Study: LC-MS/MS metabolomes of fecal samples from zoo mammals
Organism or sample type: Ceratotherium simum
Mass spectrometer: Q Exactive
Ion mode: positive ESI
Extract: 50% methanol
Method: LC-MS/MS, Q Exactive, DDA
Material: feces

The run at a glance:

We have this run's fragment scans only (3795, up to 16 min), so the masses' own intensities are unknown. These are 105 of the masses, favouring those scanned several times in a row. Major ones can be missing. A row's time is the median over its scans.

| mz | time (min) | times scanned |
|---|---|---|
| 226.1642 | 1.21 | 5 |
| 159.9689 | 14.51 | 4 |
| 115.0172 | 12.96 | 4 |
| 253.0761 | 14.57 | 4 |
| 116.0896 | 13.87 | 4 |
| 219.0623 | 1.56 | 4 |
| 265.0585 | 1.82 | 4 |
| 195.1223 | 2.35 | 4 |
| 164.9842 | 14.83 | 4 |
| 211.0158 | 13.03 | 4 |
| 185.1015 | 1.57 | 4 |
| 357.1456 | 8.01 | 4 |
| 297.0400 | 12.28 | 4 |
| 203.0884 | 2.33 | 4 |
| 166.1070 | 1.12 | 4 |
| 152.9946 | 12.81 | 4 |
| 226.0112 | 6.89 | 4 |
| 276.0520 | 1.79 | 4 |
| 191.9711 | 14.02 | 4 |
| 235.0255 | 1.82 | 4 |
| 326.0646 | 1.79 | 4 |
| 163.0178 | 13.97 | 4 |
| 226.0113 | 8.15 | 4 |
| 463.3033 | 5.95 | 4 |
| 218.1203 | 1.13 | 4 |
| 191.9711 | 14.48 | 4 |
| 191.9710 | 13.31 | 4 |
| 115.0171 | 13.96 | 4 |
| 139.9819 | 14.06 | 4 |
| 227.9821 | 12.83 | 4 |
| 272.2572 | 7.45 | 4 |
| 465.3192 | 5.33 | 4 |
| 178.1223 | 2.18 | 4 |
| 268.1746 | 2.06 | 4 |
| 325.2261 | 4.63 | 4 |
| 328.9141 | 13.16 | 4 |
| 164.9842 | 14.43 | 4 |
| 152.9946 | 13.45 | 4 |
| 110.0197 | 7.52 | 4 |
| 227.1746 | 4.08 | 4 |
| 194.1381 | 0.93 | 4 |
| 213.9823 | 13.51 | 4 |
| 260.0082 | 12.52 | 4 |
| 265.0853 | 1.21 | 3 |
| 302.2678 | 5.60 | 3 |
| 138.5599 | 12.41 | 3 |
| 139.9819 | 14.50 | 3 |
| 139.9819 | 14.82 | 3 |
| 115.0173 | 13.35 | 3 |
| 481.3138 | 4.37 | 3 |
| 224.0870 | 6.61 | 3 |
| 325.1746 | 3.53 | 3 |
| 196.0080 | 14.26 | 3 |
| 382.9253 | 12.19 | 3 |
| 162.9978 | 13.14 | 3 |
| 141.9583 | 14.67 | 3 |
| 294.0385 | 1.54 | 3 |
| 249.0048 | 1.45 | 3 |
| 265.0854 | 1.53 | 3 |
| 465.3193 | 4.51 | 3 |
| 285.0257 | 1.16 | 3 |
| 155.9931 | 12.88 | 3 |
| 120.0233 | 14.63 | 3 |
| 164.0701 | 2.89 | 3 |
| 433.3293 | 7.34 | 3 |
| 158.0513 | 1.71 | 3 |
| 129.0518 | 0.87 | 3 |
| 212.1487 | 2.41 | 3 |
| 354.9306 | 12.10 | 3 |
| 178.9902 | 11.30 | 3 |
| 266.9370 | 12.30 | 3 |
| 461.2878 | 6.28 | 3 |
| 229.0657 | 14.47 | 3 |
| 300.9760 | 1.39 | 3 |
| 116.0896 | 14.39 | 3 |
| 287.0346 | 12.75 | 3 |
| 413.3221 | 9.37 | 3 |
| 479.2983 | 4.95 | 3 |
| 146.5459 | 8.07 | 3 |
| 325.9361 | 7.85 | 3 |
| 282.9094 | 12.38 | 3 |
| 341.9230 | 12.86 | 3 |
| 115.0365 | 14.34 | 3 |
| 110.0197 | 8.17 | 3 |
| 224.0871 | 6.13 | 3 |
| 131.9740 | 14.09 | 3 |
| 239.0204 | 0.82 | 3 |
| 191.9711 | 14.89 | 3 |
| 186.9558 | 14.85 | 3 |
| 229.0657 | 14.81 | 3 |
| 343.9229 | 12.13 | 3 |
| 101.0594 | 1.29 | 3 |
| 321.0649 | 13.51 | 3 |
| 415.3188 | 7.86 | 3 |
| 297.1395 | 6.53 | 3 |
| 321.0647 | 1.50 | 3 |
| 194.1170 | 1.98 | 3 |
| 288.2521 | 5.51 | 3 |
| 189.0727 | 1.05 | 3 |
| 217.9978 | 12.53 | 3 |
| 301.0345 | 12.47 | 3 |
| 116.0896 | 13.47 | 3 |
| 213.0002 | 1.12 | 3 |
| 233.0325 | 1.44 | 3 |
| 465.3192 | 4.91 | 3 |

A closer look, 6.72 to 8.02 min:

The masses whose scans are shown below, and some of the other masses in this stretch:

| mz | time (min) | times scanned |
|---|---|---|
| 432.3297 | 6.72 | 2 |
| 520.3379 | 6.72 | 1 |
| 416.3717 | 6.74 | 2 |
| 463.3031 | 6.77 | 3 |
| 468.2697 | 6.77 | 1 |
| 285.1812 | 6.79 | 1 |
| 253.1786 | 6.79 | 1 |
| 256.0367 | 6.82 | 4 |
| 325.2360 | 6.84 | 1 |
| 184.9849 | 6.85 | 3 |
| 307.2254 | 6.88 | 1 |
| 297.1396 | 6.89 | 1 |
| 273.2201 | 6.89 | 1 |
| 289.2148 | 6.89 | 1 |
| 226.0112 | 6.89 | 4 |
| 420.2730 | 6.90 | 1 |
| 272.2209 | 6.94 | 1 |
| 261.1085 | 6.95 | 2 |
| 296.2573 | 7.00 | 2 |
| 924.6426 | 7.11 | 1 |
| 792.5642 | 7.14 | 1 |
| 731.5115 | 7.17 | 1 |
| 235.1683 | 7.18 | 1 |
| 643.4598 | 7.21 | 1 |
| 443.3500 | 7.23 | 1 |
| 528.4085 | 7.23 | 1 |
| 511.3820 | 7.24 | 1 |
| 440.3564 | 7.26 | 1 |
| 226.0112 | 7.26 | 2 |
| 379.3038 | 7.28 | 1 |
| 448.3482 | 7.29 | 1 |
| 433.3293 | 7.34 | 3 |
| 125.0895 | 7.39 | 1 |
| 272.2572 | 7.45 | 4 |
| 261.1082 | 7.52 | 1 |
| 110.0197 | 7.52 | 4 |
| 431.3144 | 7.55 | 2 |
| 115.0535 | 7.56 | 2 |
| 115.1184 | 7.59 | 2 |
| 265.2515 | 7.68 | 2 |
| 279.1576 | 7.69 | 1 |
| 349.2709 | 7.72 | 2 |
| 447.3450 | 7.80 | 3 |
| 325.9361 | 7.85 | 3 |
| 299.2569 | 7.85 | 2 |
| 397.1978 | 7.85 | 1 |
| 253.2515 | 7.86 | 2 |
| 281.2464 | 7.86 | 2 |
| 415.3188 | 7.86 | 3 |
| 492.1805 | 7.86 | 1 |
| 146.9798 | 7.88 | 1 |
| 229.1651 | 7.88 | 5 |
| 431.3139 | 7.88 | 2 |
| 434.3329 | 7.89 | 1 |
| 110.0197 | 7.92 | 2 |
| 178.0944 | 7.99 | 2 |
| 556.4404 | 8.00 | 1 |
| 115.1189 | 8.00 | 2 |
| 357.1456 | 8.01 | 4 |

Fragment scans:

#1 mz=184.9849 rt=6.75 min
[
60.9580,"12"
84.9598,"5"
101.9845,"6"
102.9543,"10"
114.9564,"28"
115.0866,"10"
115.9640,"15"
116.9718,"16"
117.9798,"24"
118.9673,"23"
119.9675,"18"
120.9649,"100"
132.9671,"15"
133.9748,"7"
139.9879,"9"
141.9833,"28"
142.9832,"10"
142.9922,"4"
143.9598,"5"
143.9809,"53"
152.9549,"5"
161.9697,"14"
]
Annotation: Likely inorganic or metal-containing ion. Confidence 0.80.

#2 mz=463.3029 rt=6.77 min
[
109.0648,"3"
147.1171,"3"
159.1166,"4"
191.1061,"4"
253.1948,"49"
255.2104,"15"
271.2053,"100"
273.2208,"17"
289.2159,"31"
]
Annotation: C27H43O6+; most likely C27H42O6 as [M+H]+. No structure assigned. Confidence 0.85.
Peak formulas, by exact mass: 289.2159 = C19H29O2+; 273.2208 = C19H29O+; 271.2053 = C19H27O+; 255.2104 = C19H27+; 253.1948 = C19H25+; 191.1061 = C12H15O2+; 159.1166 = C12H15+

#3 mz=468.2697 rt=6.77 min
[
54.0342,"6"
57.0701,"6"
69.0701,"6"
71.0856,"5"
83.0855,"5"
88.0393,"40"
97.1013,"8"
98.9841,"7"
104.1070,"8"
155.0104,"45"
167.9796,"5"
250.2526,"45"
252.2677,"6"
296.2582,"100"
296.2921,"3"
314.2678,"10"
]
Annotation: Tentatively the lipid LPS O-15:1 (C21H42NO8P, [M+H]+). Confidence 0.91.
Peak formulas, by exact mass: 314.2678 = C18H36NO3+; 296.2582 = C18H34NO2+; 252.2677 = C17H34N+; 250.2526 = C17H32N+; 155.0104 = C3H8O5P+; 104.1070 = C5H14NO+; 98.9841 = H4O4P+; 97.1013 = C7H13+; 88.0393 = C3H6NO2+; 83.0855 = C6H11+; 71.0856 = C5H11+; 69.0701 = C5H9+; 57.0701 = C4H9+; 54.0342 = C3H4N+

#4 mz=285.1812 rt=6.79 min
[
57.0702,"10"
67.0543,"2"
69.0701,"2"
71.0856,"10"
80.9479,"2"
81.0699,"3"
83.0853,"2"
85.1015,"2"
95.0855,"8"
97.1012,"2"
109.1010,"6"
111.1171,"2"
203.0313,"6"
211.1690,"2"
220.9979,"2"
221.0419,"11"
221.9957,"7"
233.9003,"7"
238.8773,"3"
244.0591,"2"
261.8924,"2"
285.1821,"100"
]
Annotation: The ion is C17H26NaO2+. Another ion of the same compound would help confirm this.

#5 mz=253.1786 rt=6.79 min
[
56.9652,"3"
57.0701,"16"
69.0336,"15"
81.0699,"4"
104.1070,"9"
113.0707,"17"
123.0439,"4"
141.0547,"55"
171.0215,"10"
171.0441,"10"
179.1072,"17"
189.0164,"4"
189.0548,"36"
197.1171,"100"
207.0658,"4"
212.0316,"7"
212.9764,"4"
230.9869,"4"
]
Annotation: C15H25O3+; most likely C15H24O3 as [M+H]+. No structure assigned. Confidence 0.83.
Peak formulas, by exact mass: 197.1171 = C11H17O3+ (loss of C4H8); 179.1072 = C11H15O2+ (loss of C4H10O); 141.0547 = C7H9O3+; 81.0699 = C6H9+; 69.0336 = C4H5O+; 57.0701 = C4H9+

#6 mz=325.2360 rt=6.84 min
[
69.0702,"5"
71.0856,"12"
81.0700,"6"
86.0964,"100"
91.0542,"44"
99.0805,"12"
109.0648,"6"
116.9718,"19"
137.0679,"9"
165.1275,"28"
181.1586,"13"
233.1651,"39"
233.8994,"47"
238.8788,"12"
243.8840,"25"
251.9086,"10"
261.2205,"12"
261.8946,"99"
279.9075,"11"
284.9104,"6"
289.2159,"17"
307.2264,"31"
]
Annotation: Losses from the precursor: H2O to 307.2264, 2 H2O to 289.2159, CH2O2 + H2O to 261.2205. Low-mass fragments fit 165.1275 C11H17O+, 109.0648 C7H9O+, 99.0805 C6H11O+, 91.0542 C7H7+, 86.0964 C5H12N+, 81.0700 C6H9+, 71.0856 C5H11+.

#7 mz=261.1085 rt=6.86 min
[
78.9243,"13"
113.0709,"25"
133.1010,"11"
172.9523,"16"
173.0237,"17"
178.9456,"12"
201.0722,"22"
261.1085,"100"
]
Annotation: Ion formula probably C13H18NaO4+. Another ion of the same compound would help confirm this.

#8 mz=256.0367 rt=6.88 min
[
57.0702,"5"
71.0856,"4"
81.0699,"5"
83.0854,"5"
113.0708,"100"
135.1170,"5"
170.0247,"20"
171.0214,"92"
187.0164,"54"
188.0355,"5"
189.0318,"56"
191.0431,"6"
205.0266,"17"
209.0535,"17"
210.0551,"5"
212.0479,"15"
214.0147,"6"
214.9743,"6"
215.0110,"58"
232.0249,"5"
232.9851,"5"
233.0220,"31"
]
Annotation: Losses from the precursor: CO2 to 212.0479. Low-mass fragments fit 113.0708 C5H9N2O+, 81.0699 C6H9+.

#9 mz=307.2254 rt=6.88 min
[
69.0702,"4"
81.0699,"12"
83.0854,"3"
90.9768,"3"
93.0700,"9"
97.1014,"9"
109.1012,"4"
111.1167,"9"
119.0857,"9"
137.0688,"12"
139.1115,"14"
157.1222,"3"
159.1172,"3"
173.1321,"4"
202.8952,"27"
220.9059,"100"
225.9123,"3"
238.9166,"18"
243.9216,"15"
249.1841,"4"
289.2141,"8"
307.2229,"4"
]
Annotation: The ion is C19H31O3+. Much of the strong signal is not assigned to this ion.

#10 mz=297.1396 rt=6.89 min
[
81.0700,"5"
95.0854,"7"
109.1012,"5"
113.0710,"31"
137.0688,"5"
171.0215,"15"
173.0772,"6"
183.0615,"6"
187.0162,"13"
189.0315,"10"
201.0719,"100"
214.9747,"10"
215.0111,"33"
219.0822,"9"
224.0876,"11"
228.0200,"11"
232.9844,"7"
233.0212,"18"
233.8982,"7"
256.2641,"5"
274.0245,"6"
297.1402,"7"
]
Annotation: Likely metal adduct ion. Confidence 0.58.

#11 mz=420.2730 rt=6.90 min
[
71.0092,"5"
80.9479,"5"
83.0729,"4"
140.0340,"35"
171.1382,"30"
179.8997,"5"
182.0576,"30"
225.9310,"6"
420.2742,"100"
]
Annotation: Ion formula probably C24H38NO5+. Confidence 0.66.
Peak formulas, by exact mass: 420.2742 = C24H38NO5+ (precursor); 182.0576 = C9H10O4+•; 171.1382 = C10H19O2+; 140.0340 = C6H6NO3+

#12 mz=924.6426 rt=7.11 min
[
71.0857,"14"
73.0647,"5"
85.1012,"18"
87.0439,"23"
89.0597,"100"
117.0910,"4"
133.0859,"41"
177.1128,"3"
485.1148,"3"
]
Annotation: Tentatively CCCCCCCCCCOCCOCCOCCOCCOCCOCCOCCOCCOCCOCCOCCOCCOCCOCCOCCOCCOCCO or a related isomer (C44H90O18, [M+NH4]+). Confidence 0.52.
Peak formulas, by exact mass: 133.0859 = C6H13O3+; 117.0910 = C6H13O2+; 89.0597 = C4H9O2+; 87.0439 = C4H7O2+; 85.1012 = C6H13+; 73.0647 = C4H9O+; 71.0857 = C5H11+
Ranked candidates for C44H90O18 [M+NH4]+: CCCCCCCCCCOCCOCCOCCOCCOCCOCCOCCOCCOCCOCCOCCOCCOCCOCCOCCOCCOCCO 0.41; something else 0.59

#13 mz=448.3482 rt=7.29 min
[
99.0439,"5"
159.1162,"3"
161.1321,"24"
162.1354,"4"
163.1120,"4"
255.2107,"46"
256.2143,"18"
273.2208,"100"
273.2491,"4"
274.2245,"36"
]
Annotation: Ion formula probably C28H47O4+. What was isolated is the M+1 isotope of that ion. Confidence 0.69.

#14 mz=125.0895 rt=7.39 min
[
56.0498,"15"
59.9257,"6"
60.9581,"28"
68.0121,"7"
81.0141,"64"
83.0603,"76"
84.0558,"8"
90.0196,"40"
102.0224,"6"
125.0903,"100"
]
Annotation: No annotation.

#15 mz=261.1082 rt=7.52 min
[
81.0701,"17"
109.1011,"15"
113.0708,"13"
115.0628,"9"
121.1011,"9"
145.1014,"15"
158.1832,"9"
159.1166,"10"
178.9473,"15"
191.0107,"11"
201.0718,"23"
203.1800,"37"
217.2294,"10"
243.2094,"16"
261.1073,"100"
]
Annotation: Low-mass fragments fit 159.1166 C12H15+, 145.1014 C11H13+, 121.1011 C9H13+, 113.0708 C5H9N2O+, 109.1011 C8H13+, 81.0701 C6H9+.

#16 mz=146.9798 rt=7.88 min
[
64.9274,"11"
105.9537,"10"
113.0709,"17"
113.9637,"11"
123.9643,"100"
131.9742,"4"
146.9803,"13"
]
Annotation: Likely inorganic or metal-containing ion. Confidence 0.80.

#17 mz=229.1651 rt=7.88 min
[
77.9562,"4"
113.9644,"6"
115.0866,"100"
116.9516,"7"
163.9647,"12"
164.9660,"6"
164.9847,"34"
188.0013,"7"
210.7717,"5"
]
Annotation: The ion is C10H21N4O2+. Confidence 0.99.
Peak formulas, by exact mass: 115.0866 = C5H11N2O+

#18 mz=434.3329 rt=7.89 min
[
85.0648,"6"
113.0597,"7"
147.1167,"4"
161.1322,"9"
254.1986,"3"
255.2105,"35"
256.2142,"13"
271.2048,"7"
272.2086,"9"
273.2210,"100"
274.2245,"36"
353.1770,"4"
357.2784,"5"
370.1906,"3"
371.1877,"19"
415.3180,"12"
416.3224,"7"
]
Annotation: Low-mass fragments fit 161.1322 C12H17+, 113.0597 C6H9O2+, 85.0648 C5H9O+.

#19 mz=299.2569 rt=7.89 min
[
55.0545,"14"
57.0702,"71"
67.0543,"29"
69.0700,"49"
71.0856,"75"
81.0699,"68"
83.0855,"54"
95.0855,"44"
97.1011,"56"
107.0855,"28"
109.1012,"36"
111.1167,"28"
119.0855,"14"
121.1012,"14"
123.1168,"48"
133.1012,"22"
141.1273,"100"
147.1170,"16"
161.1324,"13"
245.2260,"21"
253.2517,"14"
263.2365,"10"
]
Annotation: The ion is C18H35O3+. Confidence 1.00.
Peak formulas, by exact mass: 263.2365 = C18H31O+ (loss of 2 H2O); 253.2517 = C17H33O+ (loss of CH2O2); 245.2260 = C18H29+ (loss of 3 H2O); 161.1324 = C12H17+; 147.1170 = C11H15+; 141.1273 = C9H17O+; 133.1012 = C10H13+; 123.1168 = C9H15+; 121.1012 = C9H13+; 119.0855 = C9H11+; 111.1167 = C8H15+; 109.1012 = C8H13+; 107.0855 = C8H11+; 97.1011 = C7H13+; 95.0855 = C7H11+; 83.0855 = C6H11+; 81.0699 = C6H9+; 71.0856 = C5H11+; 69.0700 = C5H9+; 67.0543 = C5H7+; 57.0702 = C4H9+; 55.0545 = C4H7+

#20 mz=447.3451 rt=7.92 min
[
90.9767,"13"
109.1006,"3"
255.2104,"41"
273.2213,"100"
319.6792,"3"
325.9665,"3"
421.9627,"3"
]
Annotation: C28H47O4+; most likely C28H46O4 as [M+H]+. No structure assigned. Confidence 0.96.
Peak formulas, by exact mass: 273.2213 = C19H29O+; 255.2104 = C19H27+

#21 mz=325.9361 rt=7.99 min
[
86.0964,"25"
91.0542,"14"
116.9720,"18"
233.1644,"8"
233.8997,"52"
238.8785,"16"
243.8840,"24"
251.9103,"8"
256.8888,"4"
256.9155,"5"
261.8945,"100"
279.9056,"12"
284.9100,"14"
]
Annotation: Likely inorganic or metal-containing ion. Confidence 0.80.

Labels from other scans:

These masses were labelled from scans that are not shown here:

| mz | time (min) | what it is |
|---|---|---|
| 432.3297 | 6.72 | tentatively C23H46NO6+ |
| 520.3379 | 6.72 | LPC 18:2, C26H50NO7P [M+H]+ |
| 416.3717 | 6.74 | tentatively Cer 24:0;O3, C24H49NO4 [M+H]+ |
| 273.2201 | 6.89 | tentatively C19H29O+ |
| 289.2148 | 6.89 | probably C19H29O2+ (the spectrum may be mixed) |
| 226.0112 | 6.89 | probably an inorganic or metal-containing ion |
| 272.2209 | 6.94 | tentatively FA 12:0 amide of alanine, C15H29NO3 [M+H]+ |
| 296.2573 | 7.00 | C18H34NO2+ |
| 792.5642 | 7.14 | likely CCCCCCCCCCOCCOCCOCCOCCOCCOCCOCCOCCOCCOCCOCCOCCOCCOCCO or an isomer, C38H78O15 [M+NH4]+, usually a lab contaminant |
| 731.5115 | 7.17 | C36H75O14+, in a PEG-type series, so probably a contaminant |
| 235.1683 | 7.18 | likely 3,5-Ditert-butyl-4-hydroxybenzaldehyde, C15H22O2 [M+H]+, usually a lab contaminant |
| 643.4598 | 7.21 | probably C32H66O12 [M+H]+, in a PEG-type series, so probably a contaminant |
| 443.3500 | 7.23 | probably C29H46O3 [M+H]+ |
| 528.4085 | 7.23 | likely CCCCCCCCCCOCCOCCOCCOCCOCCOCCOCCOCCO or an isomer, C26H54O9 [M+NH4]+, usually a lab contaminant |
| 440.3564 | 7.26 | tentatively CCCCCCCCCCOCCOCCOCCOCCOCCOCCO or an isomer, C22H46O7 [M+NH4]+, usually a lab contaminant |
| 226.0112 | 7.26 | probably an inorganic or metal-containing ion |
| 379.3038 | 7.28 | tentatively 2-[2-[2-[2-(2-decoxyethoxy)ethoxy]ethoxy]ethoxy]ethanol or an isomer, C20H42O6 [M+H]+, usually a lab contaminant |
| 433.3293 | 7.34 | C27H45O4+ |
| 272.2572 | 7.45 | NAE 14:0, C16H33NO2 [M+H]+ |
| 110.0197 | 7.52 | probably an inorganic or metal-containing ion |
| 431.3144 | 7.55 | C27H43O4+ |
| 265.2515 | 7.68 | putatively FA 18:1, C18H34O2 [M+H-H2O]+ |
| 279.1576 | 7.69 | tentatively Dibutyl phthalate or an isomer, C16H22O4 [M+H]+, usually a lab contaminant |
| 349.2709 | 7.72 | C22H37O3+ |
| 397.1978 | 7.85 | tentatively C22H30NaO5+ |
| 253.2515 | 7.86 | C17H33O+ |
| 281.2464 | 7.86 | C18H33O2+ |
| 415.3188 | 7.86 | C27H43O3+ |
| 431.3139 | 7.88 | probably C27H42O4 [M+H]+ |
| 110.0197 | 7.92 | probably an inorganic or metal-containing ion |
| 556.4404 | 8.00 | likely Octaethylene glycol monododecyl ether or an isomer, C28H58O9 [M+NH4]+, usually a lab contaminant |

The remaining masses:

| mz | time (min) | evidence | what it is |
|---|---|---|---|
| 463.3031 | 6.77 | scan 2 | probably C27H42O6 [M+H]+ |
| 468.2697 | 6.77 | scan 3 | tentatively LPS O-15:1, C21H42NO8P [M+H]+ |
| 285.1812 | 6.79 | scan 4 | probably C17H26NaO2+ |
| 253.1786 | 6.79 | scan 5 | probably C15H24O3 [M+H]+ |
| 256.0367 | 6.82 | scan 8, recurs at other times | unknown (perhaps background, or a peak's tail) |
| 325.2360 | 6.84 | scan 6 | unknown |
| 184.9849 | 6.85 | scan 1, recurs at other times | probably an inorganic or metal-containing ion (perhaps background, or a peak's tail) |
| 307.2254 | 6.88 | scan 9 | probably C19H31O3+ (the spectrum may be mixed) |
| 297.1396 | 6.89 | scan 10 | probably a metal adduct ion |
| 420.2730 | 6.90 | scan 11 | tentatively C24H38NO5+ |
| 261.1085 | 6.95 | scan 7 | tentatively C13H18NaO4+ |
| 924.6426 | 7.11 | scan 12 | tentatively CCCCCCCCCCOCCOCCOCCOCCOCCOCCOCCOCCOCCOCCOCCOCCOCCOCCOCCOCCOCCO or an isomer, C44H90O18 [M+NH4]+, usually a lab contaminant |
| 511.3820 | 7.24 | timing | probably [M+H]+ of the molecule that gives 528.4085 (likely CCCCCCCCCCOCCOCCOCCOCCOCCOCCOCCOCCO or an isomer), usually a lab contaminant |
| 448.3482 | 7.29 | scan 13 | perhaps an isotope peak of C28H47O4+ |
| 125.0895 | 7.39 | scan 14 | unknown |
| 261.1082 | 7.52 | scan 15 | unknown |
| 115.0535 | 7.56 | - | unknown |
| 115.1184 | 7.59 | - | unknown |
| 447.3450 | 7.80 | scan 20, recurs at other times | probably C28H46O4 [M+H]+ (perhaps background, or a peak's tail) |
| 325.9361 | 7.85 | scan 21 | probably an inorganic or metal-containing ion |
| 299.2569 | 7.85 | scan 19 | C18H35O3+ |
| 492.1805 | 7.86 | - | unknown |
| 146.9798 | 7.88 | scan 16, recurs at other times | probably an inorganic or metal-containing ion (perhaps background, or a peak's tail) |
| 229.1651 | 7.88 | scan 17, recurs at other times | C10H21N4O2+ (perhaps background, or a peak's tail) |
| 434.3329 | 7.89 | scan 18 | unknown |
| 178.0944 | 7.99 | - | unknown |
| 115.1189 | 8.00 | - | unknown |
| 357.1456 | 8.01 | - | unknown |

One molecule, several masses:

- At 7.23 min, 2 masses probably come from one molecule, likely CCCCCCCCCCOCCOCCOCCOCCOCCOCCOCCOCCO or an isomer (C26H54O9), usually a lab contaminant: 528.4085 [M+NH4]+ and 511.3820 [M+H]+.